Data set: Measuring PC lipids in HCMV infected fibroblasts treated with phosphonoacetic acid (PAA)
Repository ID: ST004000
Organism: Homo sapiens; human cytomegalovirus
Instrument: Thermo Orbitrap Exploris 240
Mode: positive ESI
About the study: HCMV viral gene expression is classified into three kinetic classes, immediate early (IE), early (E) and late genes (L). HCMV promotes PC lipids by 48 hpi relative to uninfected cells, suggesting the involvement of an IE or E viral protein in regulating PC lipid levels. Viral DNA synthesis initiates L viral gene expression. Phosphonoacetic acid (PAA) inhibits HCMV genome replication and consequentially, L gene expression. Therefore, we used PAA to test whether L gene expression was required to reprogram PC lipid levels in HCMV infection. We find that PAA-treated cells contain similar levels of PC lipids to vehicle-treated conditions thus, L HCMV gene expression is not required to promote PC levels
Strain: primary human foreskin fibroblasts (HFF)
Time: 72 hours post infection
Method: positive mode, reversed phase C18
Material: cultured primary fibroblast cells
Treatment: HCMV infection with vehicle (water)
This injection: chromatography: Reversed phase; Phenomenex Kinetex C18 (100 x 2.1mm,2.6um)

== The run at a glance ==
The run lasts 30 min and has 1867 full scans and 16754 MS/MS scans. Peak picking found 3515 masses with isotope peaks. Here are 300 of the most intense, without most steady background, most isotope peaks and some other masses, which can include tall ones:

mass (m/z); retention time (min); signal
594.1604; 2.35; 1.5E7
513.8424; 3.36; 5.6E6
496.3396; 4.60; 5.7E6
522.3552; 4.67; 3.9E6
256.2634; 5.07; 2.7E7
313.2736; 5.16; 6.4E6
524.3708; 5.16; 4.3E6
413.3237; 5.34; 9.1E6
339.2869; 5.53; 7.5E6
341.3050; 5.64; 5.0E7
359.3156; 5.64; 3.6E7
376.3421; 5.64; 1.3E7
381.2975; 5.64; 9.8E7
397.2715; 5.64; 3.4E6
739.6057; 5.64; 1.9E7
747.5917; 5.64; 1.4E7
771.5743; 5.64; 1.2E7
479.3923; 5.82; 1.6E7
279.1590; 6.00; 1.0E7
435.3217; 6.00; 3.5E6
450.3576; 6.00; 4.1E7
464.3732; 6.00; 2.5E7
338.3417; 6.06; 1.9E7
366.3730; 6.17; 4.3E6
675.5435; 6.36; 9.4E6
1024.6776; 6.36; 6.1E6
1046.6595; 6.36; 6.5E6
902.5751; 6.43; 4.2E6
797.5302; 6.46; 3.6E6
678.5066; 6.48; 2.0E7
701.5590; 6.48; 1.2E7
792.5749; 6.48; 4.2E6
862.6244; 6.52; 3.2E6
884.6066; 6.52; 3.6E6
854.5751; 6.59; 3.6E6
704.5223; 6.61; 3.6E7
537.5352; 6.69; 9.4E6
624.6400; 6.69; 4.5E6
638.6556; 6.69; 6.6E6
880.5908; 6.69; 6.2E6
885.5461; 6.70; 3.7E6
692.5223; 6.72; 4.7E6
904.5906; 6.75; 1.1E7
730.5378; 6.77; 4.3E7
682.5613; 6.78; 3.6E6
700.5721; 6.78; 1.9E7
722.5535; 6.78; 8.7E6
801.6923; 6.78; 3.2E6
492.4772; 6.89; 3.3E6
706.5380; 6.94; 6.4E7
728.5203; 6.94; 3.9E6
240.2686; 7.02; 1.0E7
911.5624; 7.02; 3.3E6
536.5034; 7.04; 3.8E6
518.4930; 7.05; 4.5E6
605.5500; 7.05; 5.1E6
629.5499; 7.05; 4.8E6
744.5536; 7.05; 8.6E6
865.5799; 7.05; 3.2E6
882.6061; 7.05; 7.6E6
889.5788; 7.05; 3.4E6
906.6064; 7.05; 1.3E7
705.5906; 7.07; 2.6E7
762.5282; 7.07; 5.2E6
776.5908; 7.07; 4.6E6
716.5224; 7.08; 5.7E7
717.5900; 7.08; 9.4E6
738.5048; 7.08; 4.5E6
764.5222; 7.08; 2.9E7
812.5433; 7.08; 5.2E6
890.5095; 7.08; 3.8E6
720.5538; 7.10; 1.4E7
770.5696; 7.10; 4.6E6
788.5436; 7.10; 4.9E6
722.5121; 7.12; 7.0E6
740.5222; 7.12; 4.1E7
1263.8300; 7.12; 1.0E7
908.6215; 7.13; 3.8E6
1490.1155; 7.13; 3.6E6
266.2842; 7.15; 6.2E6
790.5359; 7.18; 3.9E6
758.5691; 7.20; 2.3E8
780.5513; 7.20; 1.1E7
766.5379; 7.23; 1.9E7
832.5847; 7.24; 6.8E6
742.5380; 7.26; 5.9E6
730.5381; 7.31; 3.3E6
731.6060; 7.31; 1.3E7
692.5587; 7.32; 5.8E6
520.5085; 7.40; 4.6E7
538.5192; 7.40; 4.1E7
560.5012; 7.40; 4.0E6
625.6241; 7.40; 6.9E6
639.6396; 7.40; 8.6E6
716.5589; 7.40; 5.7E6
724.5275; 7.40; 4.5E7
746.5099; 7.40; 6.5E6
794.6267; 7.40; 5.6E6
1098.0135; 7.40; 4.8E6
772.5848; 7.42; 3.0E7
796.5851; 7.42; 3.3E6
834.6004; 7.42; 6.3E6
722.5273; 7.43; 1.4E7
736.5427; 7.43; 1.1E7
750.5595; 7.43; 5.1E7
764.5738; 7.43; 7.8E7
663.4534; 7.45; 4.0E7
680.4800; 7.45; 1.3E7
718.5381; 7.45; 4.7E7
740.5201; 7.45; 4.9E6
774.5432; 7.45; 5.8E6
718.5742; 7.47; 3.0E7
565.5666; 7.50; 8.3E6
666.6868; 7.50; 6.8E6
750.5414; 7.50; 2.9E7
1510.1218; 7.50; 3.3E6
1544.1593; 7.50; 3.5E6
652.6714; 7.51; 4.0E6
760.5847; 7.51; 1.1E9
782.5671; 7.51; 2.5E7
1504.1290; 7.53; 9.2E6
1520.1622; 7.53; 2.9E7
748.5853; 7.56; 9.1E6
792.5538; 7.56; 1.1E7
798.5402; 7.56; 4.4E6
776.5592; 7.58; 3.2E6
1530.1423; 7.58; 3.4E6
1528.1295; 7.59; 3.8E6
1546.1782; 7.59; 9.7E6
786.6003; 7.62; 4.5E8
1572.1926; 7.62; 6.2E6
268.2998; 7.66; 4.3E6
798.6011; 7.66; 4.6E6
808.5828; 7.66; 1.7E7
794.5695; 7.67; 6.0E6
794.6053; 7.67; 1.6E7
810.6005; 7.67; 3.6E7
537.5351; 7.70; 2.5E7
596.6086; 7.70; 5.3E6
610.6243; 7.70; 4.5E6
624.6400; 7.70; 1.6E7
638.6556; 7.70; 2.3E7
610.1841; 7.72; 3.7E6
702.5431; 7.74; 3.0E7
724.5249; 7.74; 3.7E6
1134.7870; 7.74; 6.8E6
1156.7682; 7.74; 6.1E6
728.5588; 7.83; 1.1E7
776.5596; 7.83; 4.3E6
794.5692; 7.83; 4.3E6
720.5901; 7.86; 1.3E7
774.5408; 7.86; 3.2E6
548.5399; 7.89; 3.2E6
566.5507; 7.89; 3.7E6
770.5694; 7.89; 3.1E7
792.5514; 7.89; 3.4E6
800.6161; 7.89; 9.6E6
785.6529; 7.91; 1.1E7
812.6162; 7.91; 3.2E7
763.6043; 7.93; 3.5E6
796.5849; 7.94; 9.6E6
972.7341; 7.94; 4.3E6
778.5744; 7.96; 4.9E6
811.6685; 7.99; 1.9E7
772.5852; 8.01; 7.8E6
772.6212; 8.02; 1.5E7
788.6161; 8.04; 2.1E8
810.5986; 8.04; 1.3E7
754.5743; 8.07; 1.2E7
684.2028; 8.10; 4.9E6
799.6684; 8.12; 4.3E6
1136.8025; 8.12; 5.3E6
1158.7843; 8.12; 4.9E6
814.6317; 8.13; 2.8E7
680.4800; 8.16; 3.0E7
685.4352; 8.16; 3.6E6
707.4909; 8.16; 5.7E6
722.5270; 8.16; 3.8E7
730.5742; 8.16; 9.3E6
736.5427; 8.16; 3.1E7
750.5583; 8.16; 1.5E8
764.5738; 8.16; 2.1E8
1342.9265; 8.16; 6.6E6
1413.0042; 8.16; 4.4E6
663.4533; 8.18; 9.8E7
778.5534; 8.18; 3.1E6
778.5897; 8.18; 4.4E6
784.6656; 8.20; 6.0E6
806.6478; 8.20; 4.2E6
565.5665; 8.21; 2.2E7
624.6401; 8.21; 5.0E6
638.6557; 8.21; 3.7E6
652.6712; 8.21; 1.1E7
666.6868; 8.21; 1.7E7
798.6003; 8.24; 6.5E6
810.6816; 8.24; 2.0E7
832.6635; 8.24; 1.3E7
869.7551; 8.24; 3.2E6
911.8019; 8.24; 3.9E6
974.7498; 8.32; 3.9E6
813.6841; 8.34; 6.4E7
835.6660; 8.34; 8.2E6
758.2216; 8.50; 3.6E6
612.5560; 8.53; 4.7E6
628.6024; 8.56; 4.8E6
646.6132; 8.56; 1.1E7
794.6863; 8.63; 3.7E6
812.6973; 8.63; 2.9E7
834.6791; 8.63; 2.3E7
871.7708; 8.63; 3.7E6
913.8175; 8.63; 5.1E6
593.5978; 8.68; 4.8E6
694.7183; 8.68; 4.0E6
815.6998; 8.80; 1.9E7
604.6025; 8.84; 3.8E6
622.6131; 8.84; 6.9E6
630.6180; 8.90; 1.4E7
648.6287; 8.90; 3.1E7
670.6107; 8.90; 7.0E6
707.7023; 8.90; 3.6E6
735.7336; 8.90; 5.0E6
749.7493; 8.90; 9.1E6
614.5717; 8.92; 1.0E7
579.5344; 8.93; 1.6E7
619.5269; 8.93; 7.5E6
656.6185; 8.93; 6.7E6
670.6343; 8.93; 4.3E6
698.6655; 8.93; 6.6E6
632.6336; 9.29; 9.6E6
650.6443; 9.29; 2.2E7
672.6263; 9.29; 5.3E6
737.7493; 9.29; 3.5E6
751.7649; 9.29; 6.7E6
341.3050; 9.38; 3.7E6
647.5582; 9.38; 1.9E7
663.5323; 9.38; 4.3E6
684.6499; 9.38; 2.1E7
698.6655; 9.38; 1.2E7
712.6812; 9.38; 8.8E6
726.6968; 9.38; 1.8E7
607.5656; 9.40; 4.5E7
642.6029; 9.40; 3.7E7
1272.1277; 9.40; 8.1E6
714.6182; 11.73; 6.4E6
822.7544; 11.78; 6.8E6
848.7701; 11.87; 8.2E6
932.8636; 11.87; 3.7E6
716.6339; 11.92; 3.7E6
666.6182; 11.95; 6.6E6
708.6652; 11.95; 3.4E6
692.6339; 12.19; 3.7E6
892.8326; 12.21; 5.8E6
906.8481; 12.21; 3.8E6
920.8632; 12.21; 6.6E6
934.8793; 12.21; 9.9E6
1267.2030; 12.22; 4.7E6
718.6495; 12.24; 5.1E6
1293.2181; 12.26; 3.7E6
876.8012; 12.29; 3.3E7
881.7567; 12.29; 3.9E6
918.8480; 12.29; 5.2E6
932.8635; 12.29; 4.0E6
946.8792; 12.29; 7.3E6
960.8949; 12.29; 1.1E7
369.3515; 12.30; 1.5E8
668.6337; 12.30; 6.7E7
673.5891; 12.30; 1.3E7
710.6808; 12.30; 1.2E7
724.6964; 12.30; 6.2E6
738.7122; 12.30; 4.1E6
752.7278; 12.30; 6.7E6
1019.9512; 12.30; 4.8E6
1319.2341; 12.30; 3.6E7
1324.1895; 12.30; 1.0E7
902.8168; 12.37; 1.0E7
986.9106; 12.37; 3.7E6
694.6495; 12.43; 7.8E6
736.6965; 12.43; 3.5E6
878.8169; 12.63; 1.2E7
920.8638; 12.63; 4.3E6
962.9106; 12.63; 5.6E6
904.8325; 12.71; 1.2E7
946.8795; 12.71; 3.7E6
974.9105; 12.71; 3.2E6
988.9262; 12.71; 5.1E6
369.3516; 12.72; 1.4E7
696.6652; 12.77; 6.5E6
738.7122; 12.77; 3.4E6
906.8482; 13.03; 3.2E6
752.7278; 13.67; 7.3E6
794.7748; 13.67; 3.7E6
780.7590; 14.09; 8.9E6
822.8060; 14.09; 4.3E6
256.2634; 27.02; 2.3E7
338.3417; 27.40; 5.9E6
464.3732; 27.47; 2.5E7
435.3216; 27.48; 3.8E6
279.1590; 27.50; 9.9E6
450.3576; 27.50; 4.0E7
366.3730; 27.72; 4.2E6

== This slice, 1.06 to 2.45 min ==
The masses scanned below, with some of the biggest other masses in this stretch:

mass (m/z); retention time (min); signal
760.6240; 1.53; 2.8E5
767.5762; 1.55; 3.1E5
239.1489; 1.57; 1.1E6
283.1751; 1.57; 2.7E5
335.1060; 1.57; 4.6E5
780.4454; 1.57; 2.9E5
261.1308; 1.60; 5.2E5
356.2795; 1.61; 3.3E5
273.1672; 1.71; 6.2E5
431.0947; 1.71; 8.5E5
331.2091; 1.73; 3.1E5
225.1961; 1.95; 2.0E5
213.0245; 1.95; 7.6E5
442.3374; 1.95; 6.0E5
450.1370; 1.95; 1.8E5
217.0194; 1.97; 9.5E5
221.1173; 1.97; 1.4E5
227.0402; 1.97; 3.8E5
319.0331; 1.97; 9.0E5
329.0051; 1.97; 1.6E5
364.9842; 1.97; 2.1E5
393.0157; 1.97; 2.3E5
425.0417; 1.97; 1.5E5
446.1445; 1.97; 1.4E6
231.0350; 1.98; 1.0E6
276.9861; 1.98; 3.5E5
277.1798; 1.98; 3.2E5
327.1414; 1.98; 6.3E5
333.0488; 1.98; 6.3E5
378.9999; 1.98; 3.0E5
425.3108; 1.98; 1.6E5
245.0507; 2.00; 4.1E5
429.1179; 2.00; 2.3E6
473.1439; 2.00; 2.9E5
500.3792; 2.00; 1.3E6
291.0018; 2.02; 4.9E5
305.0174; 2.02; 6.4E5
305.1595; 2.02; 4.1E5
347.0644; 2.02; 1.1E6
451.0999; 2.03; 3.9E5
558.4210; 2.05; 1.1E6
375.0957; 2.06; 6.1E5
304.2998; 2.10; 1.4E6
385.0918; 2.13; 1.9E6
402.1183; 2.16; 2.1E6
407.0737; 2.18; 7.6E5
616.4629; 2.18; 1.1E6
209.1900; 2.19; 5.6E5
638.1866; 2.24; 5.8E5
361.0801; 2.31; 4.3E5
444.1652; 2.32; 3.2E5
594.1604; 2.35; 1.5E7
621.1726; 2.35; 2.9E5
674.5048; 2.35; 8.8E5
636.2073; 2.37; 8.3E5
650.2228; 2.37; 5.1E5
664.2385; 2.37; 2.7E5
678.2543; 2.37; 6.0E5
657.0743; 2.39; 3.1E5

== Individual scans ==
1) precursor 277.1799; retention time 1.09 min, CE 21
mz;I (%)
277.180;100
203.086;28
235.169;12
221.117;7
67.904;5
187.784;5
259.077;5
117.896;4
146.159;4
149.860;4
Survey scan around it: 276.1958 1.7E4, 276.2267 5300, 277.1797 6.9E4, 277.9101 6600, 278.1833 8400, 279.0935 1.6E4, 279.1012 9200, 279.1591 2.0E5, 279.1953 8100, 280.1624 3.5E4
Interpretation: Best ion formula, uncertain: C17H25O3+. A better scan would help confirm this.

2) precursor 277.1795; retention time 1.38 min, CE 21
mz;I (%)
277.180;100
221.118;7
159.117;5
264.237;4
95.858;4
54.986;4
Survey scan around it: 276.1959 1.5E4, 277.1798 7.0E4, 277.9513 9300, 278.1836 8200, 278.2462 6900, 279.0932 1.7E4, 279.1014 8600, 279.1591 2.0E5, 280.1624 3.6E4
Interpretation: Best ion formula, uncertain: C17H25O3+. A better scan would help confirm this. (p = 0.72).
Annotated peaks:
m/z 159.117 C12H15+ loss of C5H10O3
m/z 221.118 C13H17O3+ loss of C4H8
m/z 277.180 precursor

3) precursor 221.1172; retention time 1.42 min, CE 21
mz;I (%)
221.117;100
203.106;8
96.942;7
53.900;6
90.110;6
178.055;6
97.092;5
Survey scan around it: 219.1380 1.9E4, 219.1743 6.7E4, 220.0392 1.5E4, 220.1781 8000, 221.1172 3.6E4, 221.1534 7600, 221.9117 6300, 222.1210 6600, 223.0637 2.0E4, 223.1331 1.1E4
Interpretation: Best ion formula, uncertain: C13H17O3+.

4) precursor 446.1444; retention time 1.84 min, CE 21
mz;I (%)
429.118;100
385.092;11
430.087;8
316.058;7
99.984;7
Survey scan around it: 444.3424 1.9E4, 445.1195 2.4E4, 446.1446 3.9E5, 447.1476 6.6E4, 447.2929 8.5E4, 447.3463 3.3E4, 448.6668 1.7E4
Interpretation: Precursor loses NH3 to 429.118. Formula candidates: C22H24NO9+ 0.87. Top candidate: [M+NH4]+ of C22H20O9. Assuming C22H24NO9+: assigned product ions: 429.118 C22H21O9+, 385.092 C20H17O8+. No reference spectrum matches.

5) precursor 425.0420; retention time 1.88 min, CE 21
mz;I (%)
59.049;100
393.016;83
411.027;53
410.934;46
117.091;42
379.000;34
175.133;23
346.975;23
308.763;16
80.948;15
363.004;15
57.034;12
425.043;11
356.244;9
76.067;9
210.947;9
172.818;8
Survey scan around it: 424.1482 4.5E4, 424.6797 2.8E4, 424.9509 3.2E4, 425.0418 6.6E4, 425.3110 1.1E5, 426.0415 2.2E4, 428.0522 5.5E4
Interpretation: Precursor loses CH4O to 393.016, C2H6O to 379.000. No confident formula. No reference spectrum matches. The spectrum may be mixed.

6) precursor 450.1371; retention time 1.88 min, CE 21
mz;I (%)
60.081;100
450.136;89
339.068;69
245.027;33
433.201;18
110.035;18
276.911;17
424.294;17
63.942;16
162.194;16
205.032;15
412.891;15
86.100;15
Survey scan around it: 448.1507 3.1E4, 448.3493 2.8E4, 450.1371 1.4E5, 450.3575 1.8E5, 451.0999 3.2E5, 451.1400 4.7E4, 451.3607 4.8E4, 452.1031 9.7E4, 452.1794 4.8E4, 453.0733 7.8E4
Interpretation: Formula candidates: C25H24NO5S+ 0.27. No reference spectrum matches. The spectrum may be mixed.

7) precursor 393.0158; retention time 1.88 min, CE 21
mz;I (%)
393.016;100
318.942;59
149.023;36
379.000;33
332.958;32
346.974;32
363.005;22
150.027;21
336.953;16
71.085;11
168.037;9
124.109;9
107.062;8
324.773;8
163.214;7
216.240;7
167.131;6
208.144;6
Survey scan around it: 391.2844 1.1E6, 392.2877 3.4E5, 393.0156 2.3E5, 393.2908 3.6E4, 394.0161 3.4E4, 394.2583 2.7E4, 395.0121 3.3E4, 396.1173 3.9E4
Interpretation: Precursor loses CH2O to 363.005, C2H6O to 346.974, C4H8 to 336.953. No confident formula. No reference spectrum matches.

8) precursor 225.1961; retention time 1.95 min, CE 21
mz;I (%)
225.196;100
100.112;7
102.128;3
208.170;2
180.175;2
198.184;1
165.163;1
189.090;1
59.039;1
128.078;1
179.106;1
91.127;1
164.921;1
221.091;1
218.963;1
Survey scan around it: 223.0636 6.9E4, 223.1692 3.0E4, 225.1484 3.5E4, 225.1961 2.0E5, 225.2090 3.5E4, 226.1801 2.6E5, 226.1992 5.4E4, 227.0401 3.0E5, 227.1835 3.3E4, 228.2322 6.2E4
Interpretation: Composition C13H25N2O+; not identified further. (p = 0.94). Class: Carboxylic acids and derivatives.
Annotated peaks:
m/z 100.112 C6H14N+ loss of C7H11NO
m/z 102.128 C6H16N+ loss of C7H9NO
m/z 165.163 C12H21+ loss of CH4N2O
m/z 180.175 C12H22N+ loss of CH3NO
m/z 208.170 C13H22NO+ loss of NH3
m/z 225.196 precursor
Candidates for C13H24N2O [M+H]+, with the chance of each:
Dicyclohexylurea, O=C(NC1CCCCC1)NC1CCCCC1, p=0.39
none of these, p=0.61

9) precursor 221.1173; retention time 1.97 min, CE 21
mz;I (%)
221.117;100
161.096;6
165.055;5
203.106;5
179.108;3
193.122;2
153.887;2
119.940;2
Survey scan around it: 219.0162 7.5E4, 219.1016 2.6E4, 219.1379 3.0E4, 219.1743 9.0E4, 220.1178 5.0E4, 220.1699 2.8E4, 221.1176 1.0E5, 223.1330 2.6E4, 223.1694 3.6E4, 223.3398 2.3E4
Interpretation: Composition C13H17O3+; not identified further. (p = 1.00).
Annotated peaks:
m/z 161.096 C11H13O+ loss of C2H4O2
m/z 165.055 C9H9O3+ loss of C4H8
m/z 193.122 C12H17O2+ loss of CO
m/z 203.106 C13H15O2+ loss of H2O
m/z 221.117 precursor

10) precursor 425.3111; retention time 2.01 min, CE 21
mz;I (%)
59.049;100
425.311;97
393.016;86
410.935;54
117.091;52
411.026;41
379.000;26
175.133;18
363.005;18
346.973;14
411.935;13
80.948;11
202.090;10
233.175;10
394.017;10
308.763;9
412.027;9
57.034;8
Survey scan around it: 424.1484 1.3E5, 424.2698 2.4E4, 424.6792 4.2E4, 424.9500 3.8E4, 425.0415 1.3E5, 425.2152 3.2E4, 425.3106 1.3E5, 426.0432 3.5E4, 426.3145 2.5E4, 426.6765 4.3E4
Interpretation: [M+H]+ of C21H44O8, probably PPG (7), CC(O)COC(C)COC(C)COC(C)COC(C)COC(C)COC(C)CO. The spectrum may be mixed.

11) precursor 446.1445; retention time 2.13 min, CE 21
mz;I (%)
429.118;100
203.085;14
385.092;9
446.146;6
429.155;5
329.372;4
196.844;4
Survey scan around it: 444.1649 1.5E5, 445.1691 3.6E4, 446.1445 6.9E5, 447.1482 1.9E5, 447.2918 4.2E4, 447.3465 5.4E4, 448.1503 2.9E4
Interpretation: Precursor loses NH3 to 429.118. Formula candidates: C22H24NO9+ 0.88. Top candidate: [M+NH4]+ of C22H20O9. Assuming C22H24NO9+: assigned ions: 429.118 C22H21O9+, 385.092 C20H17O8+, 203.085 C16H11+. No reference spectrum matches.

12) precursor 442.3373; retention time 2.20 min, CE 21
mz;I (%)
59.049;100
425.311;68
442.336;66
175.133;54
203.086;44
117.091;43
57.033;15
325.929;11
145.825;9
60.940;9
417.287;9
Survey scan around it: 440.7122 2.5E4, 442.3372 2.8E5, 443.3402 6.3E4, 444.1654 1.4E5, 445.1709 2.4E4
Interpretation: Comes out with scan 10, and together they fit one molecule, C21H44O8, as [M+H]+ there and [M+NH4]+ here. [M+NH4]+ of C21H44O8, probably PPG (7), CC(O)COC(C)COC(C)COC(C)COC(C)COC(C)COC(C)CO. (p = 0.81).
Annotated peaks:
m/z 57.033 C3H5O+
m/z 59.049 C3H7O+
m/z 117.091 C6H13O2+
m/z 175.133 C9H19O3+
m/z 425.311 C21H45O8+ loss of NH3
m/z 442.336 precursor
Candidates for C21H44O8 [M+NH4]+, with the chance of each:
PPG (7), CC(O)COC(C)COC(C)COC(C)COC(C)COC(C)COC(C)CO, p=0.81
CC(O)COCC(C)OCC(C)OCC(C)OCC(C)OCC(C)OCC(C)O, p=0.03
none of these, p=0.16

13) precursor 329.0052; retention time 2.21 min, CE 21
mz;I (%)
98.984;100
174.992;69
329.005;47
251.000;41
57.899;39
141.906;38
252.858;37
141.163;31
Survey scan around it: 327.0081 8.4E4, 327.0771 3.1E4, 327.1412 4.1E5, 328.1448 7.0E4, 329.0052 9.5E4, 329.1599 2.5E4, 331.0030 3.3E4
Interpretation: Best ion formula, uncertain: C9H19Cl3O4P+. What was isolated is the M+2 isotope of that ion.

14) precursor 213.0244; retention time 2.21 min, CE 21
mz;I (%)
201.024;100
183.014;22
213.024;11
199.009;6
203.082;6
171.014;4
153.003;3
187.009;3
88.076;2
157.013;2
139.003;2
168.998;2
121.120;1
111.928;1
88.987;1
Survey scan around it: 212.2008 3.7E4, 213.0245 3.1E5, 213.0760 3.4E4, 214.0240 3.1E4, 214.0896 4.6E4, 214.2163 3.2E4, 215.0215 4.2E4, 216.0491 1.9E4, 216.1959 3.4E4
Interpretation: Precursor loses CH2O to 183.014. Formula candidates: C6H13O4S2+ 0.46; C9H10ClN2S+ 0.14. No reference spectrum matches.

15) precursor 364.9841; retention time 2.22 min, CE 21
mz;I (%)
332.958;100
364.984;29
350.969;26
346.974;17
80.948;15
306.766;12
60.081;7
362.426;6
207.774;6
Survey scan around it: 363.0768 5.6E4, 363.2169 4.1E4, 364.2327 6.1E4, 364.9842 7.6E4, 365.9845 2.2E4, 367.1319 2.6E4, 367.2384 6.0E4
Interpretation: Reads as inorganic or metal-containing ion. (p = 0.80)

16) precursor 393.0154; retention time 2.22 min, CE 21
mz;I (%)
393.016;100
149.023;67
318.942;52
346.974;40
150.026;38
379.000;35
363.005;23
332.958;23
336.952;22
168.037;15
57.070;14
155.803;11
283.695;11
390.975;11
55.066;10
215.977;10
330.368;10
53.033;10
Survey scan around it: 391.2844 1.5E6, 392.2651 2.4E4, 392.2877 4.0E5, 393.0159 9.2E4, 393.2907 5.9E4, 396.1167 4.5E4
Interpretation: Precursor loses CH2O to 363.005, C2H6O to 346.974, C4H8 to 336.952. No confident formula. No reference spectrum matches.

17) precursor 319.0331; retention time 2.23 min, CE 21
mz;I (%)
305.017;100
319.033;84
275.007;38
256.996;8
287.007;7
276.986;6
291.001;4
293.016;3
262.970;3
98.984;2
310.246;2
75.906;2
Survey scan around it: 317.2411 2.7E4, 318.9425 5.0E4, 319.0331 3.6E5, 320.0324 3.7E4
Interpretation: Formula candidates: C8H15O11S+ 0.50; C11H12ClN2O7+ 0.09; C16H16BrO2+ 0.09. Assuming C8H15O11S+: fragments: 305.017 C7H13O11S+, 287.007 C7H11O10S+, 276.986 C5H9O11S+, 275.007 C6H11O10S+, 256.996 C6H9O9S+. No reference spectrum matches.

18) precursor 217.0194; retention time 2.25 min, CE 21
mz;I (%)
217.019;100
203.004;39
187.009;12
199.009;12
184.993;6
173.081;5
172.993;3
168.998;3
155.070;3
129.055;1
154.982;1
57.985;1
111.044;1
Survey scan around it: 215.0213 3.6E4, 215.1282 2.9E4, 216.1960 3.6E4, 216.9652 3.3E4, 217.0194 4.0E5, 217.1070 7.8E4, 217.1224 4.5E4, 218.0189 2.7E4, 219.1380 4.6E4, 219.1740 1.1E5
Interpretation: Precursor loses H2O to 199.009, CH2O to 187.009, CH4O to 184.993. Formula candidates: C8H10ClN2OS+ 0.54; C7H10N2O2PS+ 0.23. Top candidate: [M+H]+ of C8H9ClN2OS. Assuming C8H10ClN2OS+: assigned product ions: 203.004 C7H8ClN2OS+, 199.009 C8H8ClN2S+, 187.009 C7H8ClN2S+, 184.993 C7H6ClN2S+, 172.993 C6H6ClN2S+. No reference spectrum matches.

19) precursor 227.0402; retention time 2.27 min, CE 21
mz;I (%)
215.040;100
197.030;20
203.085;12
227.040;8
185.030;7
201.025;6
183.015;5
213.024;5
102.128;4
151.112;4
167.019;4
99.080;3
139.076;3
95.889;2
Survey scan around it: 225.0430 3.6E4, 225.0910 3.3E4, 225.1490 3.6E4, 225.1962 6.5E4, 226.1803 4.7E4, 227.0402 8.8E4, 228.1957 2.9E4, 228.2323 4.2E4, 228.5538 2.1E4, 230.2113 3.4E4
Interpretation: Precursor loses CH2O to 197.030. Formula candidates: C7H15O4S2+ 0.48; C10H12ClN2S+ 0.15. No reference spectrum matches.

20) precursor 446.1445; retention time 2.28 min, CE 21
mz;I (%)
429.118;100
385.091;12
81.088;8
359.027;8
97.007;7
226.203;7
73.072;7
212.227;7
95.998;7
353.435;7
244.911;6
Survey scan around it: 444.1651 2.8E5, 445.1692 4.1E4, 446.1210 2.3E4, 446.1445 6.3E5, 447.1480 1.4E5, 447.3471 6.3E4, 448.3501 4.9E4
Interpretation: Best ion formula, uncertain: C22H24NO9+. (p = 0.51).
Annotated peaks:
m/z 385.091 C20H17O8+ loss of C2H7NO
m/z 429.118 C22H21O9+ loss of NH3

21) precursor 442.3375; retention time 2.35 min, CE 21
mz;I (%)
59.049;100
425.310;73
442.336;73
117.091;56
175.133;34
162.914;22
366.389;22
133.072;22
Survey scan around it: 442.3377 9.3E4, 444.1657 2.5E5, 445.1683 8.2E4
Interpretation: This mass peaks at the same time as that of scan 10, and the two masses fit one molecule, C21H44O8, as [M+H]+ there and [M+NH4]+ here. [M+NH4]+ of C21H44O8, probably PPG (7), CC(O)COC(C)COC(C)COC(C)COC(C)COC(C)COC(C)CO. (p = 0.81).
Annotated peaks:
m/z 59.049 C3H7O+
m/z 117.091 C6H13O2+
m/z 175.133 C9H19O3+
m/z 425.310 C21H45O8+ loss of NH3
m/z 442.336 precursor
Candidates for C21H44O8 [M+NH4]+, with the chance of each:
PPG (7), CC(O)COC(C)COC(C)COC(C)COC(C)COC(C)COC(C)CO, p=0.81
CC(O)COCC(C)OCC(C)OCC(C)OCC(C)OCC(C)OCC(C)O, p=0.03
none of these, p=0.16

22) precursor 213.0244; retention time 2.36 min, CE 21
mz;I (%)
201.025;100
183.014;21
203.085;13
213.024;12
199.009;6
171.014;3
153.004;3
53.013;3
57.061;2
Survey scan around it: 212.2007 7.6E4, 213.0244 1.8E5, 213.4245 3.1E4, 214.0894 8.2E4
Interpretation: Precursor loses CH2O to 183.014. Formula candidates: C9H10ClN2S+ 0.21. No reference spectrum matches.

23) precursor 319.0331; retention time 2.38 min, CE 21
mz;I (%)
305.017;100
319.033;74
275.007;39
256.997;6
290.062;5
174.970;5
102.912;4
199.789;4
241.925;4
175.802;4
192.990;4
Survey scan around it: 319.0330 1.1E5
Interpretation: Formula candidates: C8H15O11S+ 0.19. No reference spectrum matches.

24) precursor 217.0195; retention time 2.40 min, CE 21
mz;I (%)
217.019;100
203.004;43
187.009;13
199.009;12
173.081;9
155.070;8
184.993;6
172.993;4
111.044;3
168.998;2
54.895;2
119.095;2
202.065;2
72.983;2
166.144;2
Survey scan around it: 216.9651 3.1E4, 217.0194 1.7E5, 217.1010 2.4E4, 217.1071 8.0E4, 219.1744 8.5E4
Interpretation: Precursor loses H2O to 199.009, CH2O to 187.009, CH4O to 184.993. Formula candidates: C8H10ClN2OS+ 0.59; C7H10N2O2PS+ 0.26. Top candidate: [M+H]+ of C8H9ClN2OS. Assuming C8H10ClN2OS+: peaks explained: 203.004 C7H8ClN2OS+, 199.009 C8H8ClN2S+, 187.009 C7H8ClN2S+, 184.993 C7H6ClN2S+, 172.993 C6H6ClN2S+. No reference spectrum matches.

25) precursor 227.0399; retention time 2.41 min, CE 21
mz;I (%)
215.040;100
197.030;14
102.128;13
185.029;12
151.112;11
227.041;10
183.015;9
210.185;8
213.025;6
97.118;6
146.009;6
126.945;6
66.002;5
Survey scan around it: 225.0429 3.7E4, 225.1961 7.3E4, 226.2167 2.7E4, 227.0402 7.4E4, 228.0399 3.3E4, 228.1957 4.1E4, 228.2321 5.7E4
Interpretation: Precursor loses CH2O to 197.030, C2H2O to 185.029. No confident formula. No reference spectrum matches.

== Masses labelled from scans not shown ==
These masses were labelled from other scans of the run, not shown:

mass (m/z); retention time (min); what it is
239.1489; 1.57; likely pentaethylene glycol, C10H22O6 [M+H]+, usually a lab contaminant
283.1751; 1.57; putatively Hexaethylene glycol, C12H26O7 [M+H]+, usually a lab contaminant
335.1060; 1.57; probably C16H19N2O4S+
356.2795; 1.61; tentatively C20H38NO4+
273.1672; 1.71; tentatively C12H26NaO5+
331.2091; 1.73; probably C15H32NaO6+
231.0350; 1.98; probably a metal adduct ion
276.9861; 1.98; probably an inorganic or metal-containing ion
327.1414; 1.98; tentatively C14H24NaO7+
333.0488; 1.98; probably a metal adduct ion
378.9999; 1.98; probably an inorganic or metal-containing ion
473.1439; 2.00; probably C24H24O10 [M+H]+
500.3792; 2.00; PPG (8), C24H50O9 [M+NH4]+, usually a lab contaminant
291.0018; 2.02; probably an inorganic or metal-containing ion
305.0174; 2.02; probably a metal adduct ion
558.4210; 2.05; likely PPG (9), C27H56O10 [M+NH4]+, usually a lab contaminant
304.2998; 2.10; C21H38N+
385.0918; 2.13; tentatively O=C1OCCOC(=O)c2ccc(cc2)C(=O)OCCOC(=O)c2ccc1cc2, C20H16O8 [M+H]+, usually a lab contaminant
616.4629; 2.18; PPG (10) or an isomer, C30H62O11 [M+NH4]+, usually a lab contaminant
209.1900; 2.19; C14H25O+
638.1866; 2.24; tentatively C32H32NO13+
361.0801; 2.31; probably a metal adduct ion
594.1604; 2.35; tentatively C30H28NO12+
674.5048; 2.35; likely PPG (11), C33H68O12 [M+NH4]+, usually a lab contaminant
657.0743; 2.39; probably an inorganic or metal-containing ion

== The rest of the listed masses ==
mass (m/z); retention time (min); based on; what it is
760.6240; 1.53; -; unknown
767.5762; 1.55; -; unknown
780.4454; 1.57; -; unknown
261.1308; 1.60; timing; probably [M+Na]+ of the molecule that gives 239.1489 (likely pentaethylene glycol), usually a lab contaminant
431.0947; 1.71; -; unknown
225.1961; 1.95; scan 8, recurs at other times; C13H25N2O+ (perhaps background, or a peak's tail)
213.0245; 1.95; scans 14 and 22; unknown
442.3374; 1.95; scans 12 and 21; likely PPG (7), C21H44O8 [M+NH4]+, usually a lab contaminant
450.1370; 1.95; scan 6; unknown
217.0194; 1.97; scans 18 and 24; unknown
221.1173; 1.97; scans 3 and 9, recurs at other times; tentatively C13H17O3+ (perhaps background, or a peak's tail)
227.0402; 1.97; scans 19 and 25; unknown
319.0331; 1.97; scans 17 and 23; unknown
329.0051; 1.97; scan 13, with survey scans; probably an isotope peak of 327.0081
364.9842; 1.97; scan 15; probably an inorganic or metal-containing ion
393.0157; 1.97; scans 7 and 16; unknown
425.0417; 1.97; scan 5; unknown
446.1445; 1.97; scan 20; tentatively C22H24NO9+, which with 429.1179 and 451.0999 fits [M+NH4]+ of C22H20O9
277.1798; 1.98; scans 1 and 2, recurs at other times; tentatively C17H25O3+ (perhaps background, or a peak's tail)
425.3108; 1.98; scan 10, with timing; probably [M+H]+ of the molecule that gives 442.3374 (likely PPG (7)), usually a lab contaminant
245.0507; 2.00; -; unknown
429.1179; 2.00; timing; probably [M+H]+ of the molecule that gives 446.1445 (tentatively C22H20O9)
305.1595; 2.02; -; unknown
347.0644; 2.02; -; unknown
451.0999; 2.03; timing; probably [M+Na]+ of the molecule that gives 446.1445 (tentatively C22H20O9)
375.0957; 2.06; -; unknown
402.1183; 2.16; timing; probably [M+NH4]+ of the molecule that gives 385.0918 (C20H16O8), usually a lab contaminant
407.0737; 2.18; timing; probably [M+Na]+ of the molecule that gives 385.0918 (C20H16O8), usually a lab contaminant
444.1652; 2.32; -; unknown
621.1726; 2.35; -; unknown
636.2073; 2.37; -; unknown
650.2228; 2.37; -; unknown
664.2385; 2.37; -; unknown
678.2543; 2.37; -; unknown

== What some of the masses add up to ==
- At 1.57 min, 2 masses probably come from one molecule, likely pentaethylene glycol (C10H22O6), usually a lab contaminant: 239.1489 [M+H]+ and 261.1308 [M+Na]+.
- At 1.95 min, 2 masses probably come from one molecule, likely PPG (7) (C21H44O8), usually a lab contaminant: 442.3374 [M+NH4]+ and 425.3108 [M+H]+.
- At 1.97 min, 3 masses probably come from one molecule, C22H20O9: 446.1445 [M+NH4]+, 429.1179 [M+H]+ and 451.0999 [M+Na]+.
- At 2.13 min, 3 masses probably come from one molecule, tentatively O=C1OCCOC(=O)c2ccc(cc2)C(=O)OCCOC(=O)c2ccc1cc2 (C20H16O8), usually a lab contaminant: 385.0918 [M+H]+, 407.0737 [M+Na]+ and 402.1183 [M+NH4]+.